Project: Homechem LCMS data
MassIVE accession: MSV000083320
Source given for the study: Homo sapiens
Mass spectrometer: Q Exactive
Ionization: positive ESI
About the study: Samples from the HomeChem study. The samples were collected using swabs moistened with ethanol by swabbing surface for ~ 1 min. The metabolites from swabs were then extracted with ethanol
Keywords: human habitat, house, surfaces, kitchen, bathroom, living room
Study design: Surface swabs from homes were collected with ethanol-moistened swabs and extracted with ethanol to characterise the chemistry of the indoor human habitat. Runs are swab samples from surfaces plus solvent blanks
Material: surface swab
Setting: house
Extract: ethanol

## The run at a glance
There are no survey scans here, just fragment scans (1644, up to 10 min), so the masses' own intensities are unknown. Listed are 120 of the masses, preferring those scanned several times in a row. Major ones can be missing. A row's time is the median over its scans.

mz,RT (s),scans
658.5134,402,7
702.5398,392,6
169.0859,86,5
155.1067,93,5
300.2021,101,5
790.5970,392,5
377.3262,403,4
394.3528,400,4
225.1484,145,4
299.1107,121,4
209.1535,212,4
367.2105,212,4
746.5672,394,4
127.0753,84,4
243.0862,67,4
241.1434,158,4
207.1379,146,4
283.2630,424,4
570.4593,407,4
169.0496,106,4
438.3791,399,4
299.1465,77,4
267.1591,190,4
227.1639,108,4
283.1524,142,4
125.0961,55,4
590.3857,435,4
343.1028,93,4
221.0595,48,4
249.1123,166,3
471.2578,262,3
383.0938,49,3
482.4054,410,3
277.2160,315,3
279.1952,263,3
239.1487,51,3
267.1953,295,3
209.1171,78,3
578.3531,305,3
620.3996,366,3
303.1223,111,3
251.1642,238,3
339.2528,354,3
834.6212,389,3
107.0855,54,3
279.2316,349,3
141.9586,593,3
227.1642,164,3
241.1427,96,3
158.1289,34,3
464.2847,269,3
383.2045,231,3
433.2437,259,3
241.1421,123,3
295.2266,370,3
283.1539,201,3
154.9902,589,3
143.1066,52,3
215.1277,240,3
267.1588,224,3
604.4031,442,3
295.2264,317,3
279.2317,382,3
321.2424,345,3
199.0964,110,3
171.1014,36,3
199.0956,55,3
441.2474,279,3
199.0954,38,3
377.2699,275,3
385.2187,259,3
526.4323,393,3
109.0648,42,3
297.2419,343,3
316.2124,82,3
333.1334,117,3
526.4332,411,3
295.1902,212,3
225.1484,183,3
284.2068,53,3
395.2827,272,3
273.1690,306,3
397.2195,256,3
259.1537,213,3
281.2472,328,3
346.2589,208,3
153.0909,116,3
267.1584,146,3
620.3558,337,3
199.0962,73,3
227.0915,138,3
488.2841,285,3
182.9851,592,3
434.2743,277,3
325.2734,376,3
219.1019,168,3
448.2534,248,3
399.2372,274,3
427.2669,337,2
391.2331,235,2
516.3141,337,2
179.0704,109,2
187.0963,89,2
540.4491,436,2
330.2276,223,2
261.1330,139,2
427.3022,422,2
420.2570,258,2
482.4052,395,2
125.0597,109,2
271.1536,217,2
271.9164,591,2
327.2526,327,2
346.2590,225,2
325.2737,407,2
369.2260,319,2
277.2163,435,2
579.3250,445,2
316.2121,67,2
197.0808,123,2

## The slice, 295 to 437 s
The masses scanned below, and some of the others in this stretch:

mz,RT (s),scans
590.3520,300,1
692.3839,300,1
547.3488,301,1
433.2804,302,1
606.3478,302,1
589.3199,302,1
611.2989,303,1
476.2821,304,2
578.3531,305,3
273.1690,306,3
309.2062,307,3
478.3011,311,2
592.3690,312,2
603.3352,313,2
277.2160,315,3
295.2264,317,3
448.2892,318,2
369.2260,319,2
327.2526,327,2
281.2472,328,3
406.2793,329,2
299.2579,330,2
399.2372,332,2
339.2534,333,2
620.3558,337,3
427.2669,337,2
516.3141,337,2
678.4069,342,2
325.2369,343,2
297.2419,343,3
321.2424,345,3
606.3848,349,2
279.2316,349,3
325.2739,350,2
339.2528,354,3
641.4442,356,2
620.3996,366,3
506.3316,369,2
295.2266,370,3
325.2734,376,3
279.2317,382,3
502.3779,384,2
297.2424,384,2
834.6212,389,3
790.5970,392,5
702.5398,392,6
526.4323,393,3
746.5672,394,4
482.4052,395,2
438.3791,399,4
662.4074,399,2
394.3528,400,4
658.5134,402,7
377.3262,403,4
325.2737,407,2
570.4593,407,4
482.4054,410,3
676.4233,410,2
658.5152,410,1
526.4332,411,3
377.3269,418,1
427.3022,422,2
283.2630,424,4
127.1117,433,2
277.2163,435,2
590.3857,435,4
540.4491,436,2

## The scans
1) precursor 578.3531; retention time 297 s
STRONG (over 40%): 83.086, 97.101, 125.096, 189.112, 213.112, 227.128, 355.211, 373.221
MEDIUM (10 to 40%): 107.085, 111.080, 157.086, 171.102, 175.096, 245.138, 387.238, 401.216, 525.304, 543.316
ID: Best ion formula, uncertain: C28H52NO11+.
Annotated peaks:
  83.086 C6H11+
  97.101 C7H13+
  107.085 C8H11+
  111.080 C7H11O+
  157.086 C8H13O3+
  171.102 C9H15O3+
  175.096 C8H15O4+
  189.112 C9H17O4+
  213.112 C11H17O4+
  227.128 C12H19O4+
  245.138 C12H21O5+
  355.211 C19H31O6+
  373.221 C19H33O7+
  387.238 C20H35O7+
  401.216 C20H33O8+
  525.304 C28H45O9+
  543.316 C28H47O10+

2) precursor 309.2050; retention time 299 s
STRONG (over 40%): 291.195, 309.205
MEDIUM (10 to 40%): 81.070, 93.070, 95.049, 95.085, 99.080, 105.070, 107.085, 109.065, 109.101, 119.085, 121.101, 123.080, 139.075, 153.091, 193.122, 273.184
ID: Tentatively the lipid FA 18:4;O2 (C18H28O4, [M+H]+).
Annotated peaks:
  81.070 C6H9+
  93.070 C7H9+
  95.049 C6H7O+
  95.085 C7H11+
  99.080 C6H11O+
  105.070 C8H9+
  107.085 C8H11+
  109.065 C7H9O+
  109.101 C8H13+
  119.085 C9H11+
  139.075 C8H11O2+
  153.091 C9H13O2+
  193.122 C12H17O2+
  273.184 C18H25O2+
  291.195 C18H27O3+
  309.205 C18H29O4+ (precursor)

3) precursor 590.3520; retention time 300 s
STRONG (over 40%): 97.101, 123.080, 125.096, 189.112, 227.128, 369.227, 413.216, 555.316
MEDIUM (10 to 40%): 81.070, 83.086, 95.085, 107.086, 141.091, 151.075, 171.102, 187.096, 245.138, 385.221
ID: Best ion formula, uncertain: C29H52NO11+.
Annotated peaks:
  81.070 C6H9+
  83.086 C6H11+
  95.085 C7H11+
  97.101 C7H13+
  107.086 C8H11+
  141.091 C8H13O2+
  151.075 C9H11O2+
  171.102 C9H15O3+
  187.096 C9H15O4+
  189.112 C9H17O4+
  227.128 C12H19O4+
  245.138 C12H21O5+
  369.227 C20H33O6+
  385.221 C20H33O7+
  413.216 C21H33O8+
  555.316 C29H47O10+

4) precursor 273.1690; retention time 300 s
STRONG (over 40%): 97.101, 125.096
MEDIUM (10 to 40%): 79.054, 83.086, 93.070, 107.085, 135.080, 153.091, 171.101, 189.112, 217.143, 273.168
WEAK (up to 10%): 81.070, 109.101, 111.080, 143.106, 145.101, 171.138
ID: C14H25O5+; most likely C14H24O5 as [M+H]+. No structure assigned.
Annotated peaks:
  79.054 C6H7+
  81.070 C6H9+
  83.086 C6H11+
  93.070 C7H9+
  97.101 C7H13+
  107.085 C8H11+
  109.101 C8H13+
  111.080 C7H11O+
  145.101 C11H13+
  153.091 C9H13O2+
  171.101 C9H15O3+
  171.138 C10H19O2+
  189.112 C9H17O4+
  217.143 C11H21O4+
  273.168 C14H25O5+ (precursor)

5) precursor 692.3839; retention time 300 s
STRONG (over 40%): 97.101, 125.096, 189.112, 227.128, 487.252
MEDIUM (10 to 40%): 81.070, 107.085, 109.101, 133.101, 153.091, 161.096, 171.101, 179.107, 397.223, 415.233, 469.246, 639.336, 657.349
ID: C33H58NO14+; most likely C33H54O14 as [M+NH4]+. No structure assigned. A better scan would help confirm this.
Annotated peaks:
  81.070 C6H9+
  97.101 C7H13+
  107.085 C8H11+
  109.101 C8H13+
  133.101 C10H13+
  153.091 C9H13O2+
  161.096 C11H13O+
  171.101 C9H15O3+
  179.107 C11H15O2+
  189.112 C9H17O4+
  227.128 C12H19O4+
  397.223 C21H33O7+
  415.233 C21H35O8+
  487.252 C24H39O10+
  639.336 C33H51O12+
  657.349 C33H53O13+

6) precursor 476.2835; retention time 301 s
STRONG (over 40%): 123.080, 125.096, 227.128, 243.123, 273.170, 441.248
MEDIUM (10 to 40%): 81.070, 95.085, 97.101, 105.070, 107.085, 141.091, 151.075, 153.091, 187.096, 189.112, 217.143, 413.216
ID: Neutral losses: H2O + NH3 to 441.248. Fragments with one fitting formula: 141.091 C8H13O2+, 107.085 C8H11+, 105.070 C8H9+, 97.101 C7H13+, 95.085 C7H11+, 81.070 C6H9+. Tentative formulas, best first: C23H42NO9+ 0.20.

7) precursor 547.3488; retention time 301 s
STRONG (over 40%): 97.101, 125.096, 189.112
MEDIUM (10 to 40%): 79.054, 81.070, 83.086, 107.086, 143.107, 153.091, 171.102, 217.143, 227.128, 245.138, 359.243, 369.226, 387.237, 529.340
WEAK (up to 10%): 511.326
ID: C28H51O10+; most likely C28H50O10 as [M+H]+. No structure assigned.
Annotated peaks:
  79.054 C6H7+
  81.070 C6H9+
  83.086 C6H11+
  97.101 C7H13+
  107.086 C8H11+
  143.107 C8H15O2+
  153.091 C9H13O2+
  171.102 C9H15O3+
  189.112 C9H17O4+
  217.143 C11H21O4+
  227.128 C12H19O4+
  245.138 C12H21O5+
  359.243 C19H35O6+
  369.226 C20H33O6+
  387.237 C20H35O7+
  511.326 C28H47O8+

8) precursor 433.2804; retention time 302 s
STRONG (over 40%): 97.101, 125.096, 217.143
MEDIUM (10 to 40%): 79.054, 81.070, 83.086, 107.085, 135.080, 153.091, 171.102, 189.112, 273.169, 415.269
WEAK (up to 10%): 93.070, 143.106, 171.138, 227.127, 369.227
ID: Best ion formula, uncertain: C22H41O8+.
Annotated peaks:
  79.054 C6H7+
  81.070 C6H9+
  83.086 C6H11+
  93.070 C7H9+
  97.101 C7H13+
  107.085 C8H11+
  143.106 C8H15O2+
  153.091 C9H13O2+
  171.102 C9H15O3+
  171.138 C10H19O2+
  189.112 C9H17O4+
  217.143 C11H21O4+
  227.127 C12H19O4+
  273.169 C14H25O5+
  369.227 C20H33O6+
  415.269 C22H39O7+

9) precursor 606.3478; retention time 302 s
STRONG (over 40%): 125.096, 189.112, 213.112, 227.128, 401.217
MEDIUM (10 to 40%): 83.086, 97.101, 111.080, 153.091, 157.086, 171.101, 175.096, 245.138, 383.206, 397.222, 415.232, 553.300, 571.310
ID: Best ion formula, uncertain: C29H52NO12+.
Annotated peaks:
  83.086 C6H11+
  97.101 C7H13+
  111.080 C7H11O+
  153.091 C9H13O2+
  157.086 C8H13O3+
  171.101 C9H15O3+
  175.096 C8H15O4+
  189.112 C9H17O4+
  213.112 C11H17O4+
  227.128 C12H19O4+
  245.138 C12H21O5+
  383.206 C20H31O7+
  397.222 C21H33O7+
  401.217 C20H33O8+
  415.232 C21H35O8+
  553.300 C29H45O10+
  571.310 C29H47O11+

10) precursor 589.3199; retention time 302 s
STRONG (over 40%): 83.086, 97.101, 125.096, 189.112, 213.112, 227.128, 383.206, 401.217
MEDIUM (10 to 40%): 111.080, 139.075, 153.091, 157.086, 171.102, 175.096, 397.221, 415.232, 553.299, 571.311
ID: Best ion formula, uncertain: C29H49O12+.
Annotated peaks:
  83.086 C6H11+
  97.101 C7H13+
  111.080 C7H11O+
  139.075 C8H11O2+
  153.091 C9H13O2+
  157.086 C8H13O3+
  171.102 C9H15O3+
  175.096 C8H15O4+
  189.112 C9H17O4+
  213.112 C11H17O4+
  227.128 C12H19O4+
  383.206 C20H31O7+
  397.221 C21H33O7+
  401.217 C20H33O8+
  415.232 C21H35O8+
  553.299 C29H45O10+
  571.311 C29H47O11+

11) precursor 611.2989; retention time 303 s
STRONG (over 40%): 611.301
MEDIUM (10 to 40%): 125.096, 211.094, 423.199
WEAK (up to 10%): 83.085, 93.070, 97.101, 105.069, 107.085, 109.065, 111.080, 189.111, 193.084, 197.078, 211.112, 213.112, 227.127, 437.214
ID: Fragments with one fitting formula: 109.065 C7H9O+, 107.085 C8H11+, 105.069 C8H9+, 97.101 C7H13+, 93.070 C7H9+, 83.085 C6H11+.

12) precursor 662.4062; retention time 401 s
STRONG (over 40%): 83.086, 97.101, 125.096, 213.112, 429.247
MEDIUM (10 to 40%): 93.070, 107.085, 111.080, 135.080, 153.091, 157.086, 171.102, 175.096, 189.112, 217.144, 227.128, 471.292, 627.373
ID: Fragments with one fitting formula: 171.102 C9H15O3+, 157.086 C8H13O3+, 111.080 C7H11O+, 107.085 C8H11+, 97.101 C7H13+, 93.070 C7H9+, 83.086 C6H11+.

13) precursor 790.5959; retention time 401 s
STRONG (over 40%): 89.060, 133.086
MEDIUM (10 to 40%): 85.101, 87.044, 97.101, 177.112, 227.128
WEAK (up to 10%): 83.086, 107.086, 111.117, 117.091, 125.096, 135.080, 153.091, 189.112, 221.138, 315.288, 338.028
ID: Fragments with one fitting formula: 133.086 C6H13O3+, 117.091 C6H13O2+, 107.086 C8H11+, 97.101 C7H13+, 89.060 C4H9O2+, 87.044 C4H7O2+, 85.101 C6H13+, 83.086 C6H11+.

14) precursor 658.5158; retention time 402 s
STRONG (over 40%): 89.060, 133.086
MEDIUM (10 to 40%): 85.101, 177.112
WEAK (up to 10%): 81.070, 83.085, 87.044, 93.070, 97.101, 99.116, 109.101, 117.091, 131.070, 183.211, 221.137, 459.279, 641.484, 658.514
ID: Fragments with one fitting formula: 133.086 C6H13O3+, 117.091 C6H13O2+, 89.060 C4H9O2+, 87.044 C4H7O2+, 85.101 C6H13+, 81.070 C6H9+.

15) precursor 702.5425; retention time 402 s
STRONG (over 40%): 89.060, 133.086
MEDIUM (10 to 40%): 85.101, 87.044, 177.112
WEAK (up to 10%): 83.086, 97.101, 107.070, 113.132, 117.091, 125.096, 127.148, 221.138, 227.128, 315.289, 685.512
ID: Fragments with one fitting formula: 133.086 C6H13O3+, 117.091 C6H13O2+, 97.101 C7H13+, 89.060 C4H9O2+, 87.044 C4H7O2+, 85.101 C6H13+.

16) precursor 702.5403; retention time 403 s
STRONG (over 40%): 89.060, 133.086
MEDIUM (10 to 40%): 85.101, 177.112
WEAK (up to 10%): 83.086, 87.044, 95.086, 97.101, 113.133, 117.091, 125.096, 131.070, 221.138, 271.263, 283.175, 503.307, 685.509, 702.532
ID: C35H76NO12+; most likely C35H72O12 as [M+NH4]+. No structure assigned. Likely class: Organooxygen compounds.
Chance of each structure for C35H72O12 [M+NH4]+:
  CCCCCCCCCCCCCOCCOCCOCCOCCOCCOCCOCCOCCOCCOCCOCCO (0.47)
  CC(C)CCCCCCCCCCOCCOCCOCCOCCOCCOCCOCCOCCOCCOCCOCCO (0.04)
  something else (0.49)
Annotated peaks:
  85.101 C6H13+
  87.044 C4H7O2+
  89.060 C4H9O2+
  97.101 C7H13+
  117.091 C6H13O2+
  133.086 C6H13O3+
  177.112 C8H17O4+
  685.509 C35H73O12+
  702.532 C35H76NO12+ (precursor)

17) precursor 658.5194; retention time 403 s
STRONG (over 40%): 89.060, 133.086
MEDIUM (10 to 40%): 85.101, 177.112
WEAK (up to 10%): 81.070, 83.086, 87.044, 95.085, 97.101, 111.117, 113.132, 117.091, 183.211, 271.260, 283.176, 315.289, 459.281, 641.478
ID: Fragments with one fitting formula: 133.086 C6H13O3+, 117.091 C6H13O2+, 89.060 C4H9O2+, 87.044 C4H7O2+, 85.101 C6H13+.

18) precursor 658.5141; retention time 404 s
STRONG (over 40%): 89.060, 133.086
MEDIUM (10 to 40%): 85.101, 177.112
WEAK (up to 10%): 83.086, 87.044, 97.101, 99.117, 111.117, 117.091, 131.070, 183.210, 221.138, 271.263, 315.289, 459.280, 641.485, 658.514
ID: Tentatively C13-Alcohol-10-ethoxylate, CCCCCCCCCCCCCOCCOCCOCCOCCOCCOCCOCCOCCOCCOCCO or a related isomer (C33H68O11, [M+NH4]+). Likely class: Organooxygen compounds.
Chance of each structure for C33H68O11 [M+NH4]+:
  C13-Alcohol-10-ethoxylate, CCCCCCCCCCCCCOCCOCCOCCOCCOCCOCCOCCOCCOCCOCCO (0.41)
  CC(C)CCCCCCCCCCOCCOCCOCCOCCOCCOCCOCCOCCOCCOCCO (0.05)
  something else (0.54)
Annotated peaks:
  85.101 C6H13+
  87.044 C4H7O2+
  89.060 C4H9O2+
  97.101 C7H13+
  117.091 C6H13O2+
  133.086 C6H13O3+
  177.112 C8H17O4+
  271.263 C17H35O2+
  459.280 C20H43O11+
  641.485 C33H69O11+
  658.514 C33H72NO11+ (precursor)

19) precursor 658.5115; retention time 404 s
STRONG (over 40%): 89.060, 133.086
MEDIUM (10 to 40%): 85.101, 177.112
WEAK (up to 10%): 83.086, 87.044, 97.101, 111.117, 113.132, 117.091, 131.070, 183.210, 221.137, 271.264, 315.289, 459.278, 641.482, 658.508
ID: Tentatively C13-Alcohol-10-ethoxylate, CCCCCCCCCCCCCOCCOCCOCCOCCOCCOCCOCCOCCOCCOCCO or a related isomer (C33H68O11, [M+NH4]+). Likely class: Organooxygen compounds.
Chance of each structure for C33H68O11 [M+NH4]+:
  C13-Alcohol-10-ethoxylate, CCCCCCCCCCCCCOCCOCCOCCOCCOCCOCCOCCOCCOCCOCCO (0.41)
  CC(C)CCCCCCCCCCOCCOCCOCCOCCOCCOCCOCCOCCOCCOCCO (0.05)
  something else (0.54)
Annotated peaks:
  85.101 C6H13+
  87.044 C4H7O2+
  89.060 C4H9O2+
  97.101 C7H13+
  117.091 C6H13O2+
  133.086 C6H13O3+
  177.112 C8H17O4+
  271.264 C17H35O2+
  641.482 C33H69O11+
  658.508 C33H72NO11+ (precursor)

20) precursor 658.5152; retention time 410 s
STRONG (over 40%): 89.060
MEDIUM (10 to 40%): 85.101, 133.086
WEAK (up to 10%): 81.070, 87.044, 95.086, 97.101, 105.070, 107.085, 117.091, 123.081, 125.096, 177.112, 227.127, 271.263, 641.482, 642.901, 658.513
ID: Fragments with one fitting formula: 133.086 C6H13O3+, 117.091 C6H13O2+, 97.101 C7H13+, 89.060 C4H9O2+, 87.044 C4H7O2+, 85.101 C6H13+.

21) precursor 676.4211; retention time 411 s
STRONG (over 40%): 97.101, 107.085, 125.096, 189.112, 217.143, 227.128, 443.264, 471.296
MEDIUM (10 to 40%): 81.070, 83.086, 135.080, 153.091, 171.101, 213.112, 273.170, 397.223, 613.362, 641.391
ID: Fragments with one fitting formula: 171.101 C9H15O3+, 107.085 C8H11+, 97.101 C7H13+, 83.086 C6H11+, 81.070 C6H9+.

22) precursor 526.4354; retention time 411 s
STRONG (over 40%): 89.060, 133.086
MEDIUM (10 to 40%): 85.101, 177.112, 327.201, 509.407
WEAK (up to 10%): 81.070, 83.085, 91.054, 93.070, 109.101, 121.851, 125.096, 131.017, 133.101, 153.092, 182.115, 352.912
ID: Fragments with one fitting formula: 133.101 C10H13+, 133.086 C6H13O3+, 109.101 C8H13+, 93.070 C7H9+, 89.060 C4H9O2+, 85.101 C6H13+, 83.085 C6H11+, 81.070 C6H9+.

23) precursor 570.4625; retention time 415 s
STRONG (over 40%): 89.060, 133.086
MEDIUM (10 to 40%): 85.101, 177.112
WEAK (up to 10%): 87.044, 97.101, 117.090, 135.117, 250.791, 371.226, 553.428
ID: Fragments with one fitting formula: 135.117 C10H15+, 133.086 C6H13O3+, 97.101 C7H13+, 89.060 C4H9O2+, 87.044 C4H7O2+, 85.101 C6H13+.

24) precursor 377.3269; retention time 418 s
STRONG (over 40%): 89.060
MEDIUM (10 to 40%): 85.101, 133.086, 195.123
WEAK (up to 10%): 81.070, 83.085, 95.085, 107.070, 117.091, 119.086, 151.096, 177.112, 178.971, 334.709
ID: Tentatively 2-[2-[2-(2-tridecoxyethoxy)ethoxy]ethoxy]ethanol, CCCCCCCCCCCCCOCCOCCOCCOCCO or a related isomer (C21H44O5, [M+H]+). Likely class: Organooxygen compounds.
Annotated peaks:
  83.085 C6H11+
  85.101 C6H13+
  151.096 C6H15O4+
  195.123 C8H19O5+

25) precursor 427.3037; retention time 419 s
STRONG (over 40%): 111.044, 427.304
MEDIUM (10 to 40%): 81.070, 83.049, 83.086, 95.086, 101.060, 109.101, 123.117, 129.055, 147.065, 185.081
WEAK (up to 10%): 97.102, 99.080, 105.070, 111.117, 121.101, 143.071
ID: Best ion formula, uncertain: C22H44NaO6+. Another ion of the same compound would help confirm this.
Annotated peaks:
  81.070 C6H9+
  83.049 C5H7O+
  83.086 C6H11+
  95.086 C7H11+
  97.102 C7H13+
  99.080 C6H11O+
  101.060 C5H9O2+
  105.070 C8H9+
  109.101 C8H13+
  111.044 C6H7O2+
  111.117 C8H15+
  123.117 C9H15+
  129.055 C6H9O3+
  143.071 C7H11O3+
  147.065 C6H11O4+
  185.081 C9H13O4+
  427.304 C22H44NaO6+ (precursor)

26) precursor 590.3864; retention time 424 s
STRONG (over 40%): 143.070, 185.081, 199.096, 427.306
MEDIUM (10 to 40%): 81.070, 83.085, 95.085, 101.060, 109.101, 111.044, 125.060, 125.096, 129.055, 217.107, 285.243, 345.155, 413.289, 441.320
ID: Best ion formula, uncertain: C30H56NO10+.
Annotated peaks:
  81.070 C6H9+
  83.085 C6H11+
  95.085 C7H11+
  101.060 C5H9O2+
  109.101 C8H13+
  111.044 C6H7O2+
  125.060 C7H9O2+
  129.055 C6H9O3+
  143.070 C7H11O3+
  185.081 C9H13O4+
  199.096 C10H15O4+
  217.107 C10H17O5+
  285.243 C17H33O3+
  345.155 C16H25O8+
  413.289 C23H41O6+
  427.306 C24H43O6+
  441.320 C25H45O6+

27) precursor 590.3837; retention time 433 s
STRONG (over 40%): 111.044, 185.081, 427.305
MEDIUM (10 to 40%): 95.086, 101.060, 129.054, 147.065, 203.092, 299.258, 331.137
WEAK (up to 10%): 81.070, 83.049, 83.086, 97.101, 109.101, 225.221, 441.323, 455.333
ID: Fragments with one fitting formula: 129.054 C6H9O3+, 111.044 C6H7O2+, 109.101 C8H13+, 101.060 C5H9O2+, 97.101 C7H13+, 95.086 C7H11+, 83.086 C6H11+, 83.049 C5H7O+, 81.070 C6H9+.

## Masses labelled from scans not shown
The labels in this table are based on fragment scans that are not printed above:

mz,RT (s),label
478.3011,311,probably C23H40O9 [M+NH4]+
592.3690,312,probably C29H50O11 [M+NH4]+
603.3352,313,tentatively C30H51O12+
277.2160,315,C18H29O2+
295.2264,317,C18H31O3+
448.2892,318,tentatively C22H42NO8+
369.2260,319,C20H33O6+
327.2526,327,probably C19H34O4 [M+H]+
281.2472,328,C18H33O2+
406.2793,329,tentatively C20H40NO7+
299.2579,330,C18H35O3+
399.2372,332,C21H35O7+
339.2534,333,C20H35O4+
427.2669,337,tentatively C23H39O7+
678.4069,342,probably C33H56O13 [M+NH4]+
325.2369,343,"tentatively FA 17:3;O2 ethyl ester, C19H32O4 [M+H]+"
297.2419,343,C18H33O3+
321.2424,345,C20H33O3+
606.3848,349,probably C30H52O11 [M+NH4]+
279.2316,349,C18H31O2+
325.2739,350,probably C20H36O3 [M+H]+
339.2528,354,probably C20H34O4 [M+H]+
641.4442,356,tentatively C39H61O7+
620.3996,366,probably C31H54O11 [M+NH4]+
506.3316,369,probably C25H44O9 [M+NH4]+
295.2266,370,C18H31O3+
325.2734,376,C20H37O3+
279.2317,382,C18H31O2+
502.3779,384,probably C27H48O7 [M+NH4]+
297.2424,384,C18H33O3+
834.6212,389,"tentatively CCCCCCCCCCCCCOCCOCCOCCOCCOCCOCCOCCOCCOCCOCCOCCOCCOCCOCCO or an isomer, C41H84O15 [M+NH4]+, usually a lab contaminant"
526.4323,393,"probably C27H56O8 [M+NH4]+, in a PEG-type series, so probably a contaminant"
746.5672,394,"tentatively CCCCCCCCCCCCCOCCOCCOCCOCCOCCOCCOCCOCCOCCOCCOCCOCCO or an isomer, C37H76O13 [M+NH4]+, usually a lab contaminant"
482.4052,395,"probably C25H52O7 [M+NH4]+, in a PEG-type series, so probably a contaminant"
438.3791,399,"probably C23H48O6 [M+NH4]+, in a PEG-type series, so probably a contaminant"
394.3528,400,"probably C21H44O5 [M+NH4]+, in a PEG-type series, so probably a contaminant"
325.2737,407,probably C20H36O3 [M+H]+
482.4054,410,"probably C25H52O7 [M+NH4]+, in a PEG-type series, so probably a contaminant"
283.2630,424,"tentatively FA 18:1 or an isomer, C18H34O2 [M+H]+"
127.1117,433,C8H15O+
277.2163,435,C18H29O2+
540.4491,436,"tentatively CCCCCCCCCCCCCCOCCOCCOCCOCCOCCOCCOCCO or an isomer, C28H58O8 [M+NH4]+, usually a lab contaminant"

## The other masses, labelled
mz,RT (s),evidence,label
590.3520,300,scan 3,tentatively C29H52NO11+
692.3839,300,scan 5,probably C33H54O14 [M+NH4]+
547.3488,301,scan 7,probably C28H50O10 [M+H]+
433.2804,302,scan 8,tentatively C22H41O8+
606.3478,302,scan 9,tentatively C29H52NO12+
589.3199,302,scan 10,tentatively C29H49O12+
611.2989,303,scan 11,no label
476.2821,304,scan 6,no label
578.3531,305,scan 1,tentatively C28H52NO11+
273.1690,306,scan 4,probably C14H24O5 [M+H]+
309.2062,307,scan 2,"tentatively FA 18:4;O2, C18H28O4 [M+H]+"
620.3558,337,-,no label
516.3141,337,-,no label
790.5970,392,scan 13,no label
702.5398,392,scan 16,probably C35H72O12 [M+NH4]+
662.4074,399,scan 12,no label
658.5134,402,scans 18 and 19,"tentatively C13-Alcohol-10-ethoxylate or an isomer, C33H68O11 [M+NH4]+, usually a lab contaminant"
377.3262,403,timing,"probably [M+H]+ of the molecule that gives 394.3528 (C21H44O5), in a PEG-type series, so probably a contaminant"
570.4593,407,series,"likely an ethoxylated polymer, in a series with steps of C2H4O"
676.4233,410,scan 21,no label
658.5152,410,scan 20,no label
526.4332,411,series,"likely an ethoxylated polymer, in a series with steps of C2H4O"
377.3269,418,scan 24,"tentatively 2-[2-[2-(2-tridecoxyethoxy)ethoxy]ethoxy]ethanol or an isomer, C21H44O5 [M+H]+, usually a lab contaminant"
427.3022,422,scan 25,tentatively C22H44NaO6+
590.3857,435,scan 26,tentatively C30H56NO10+

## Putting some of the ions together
- At 400 s, 2 masses probably come from one molecule, C21H44O5, in a PEG-type series, so probably a contaminant: 394.3528 [M+NH4]+ and 377.3262 [M+H]+.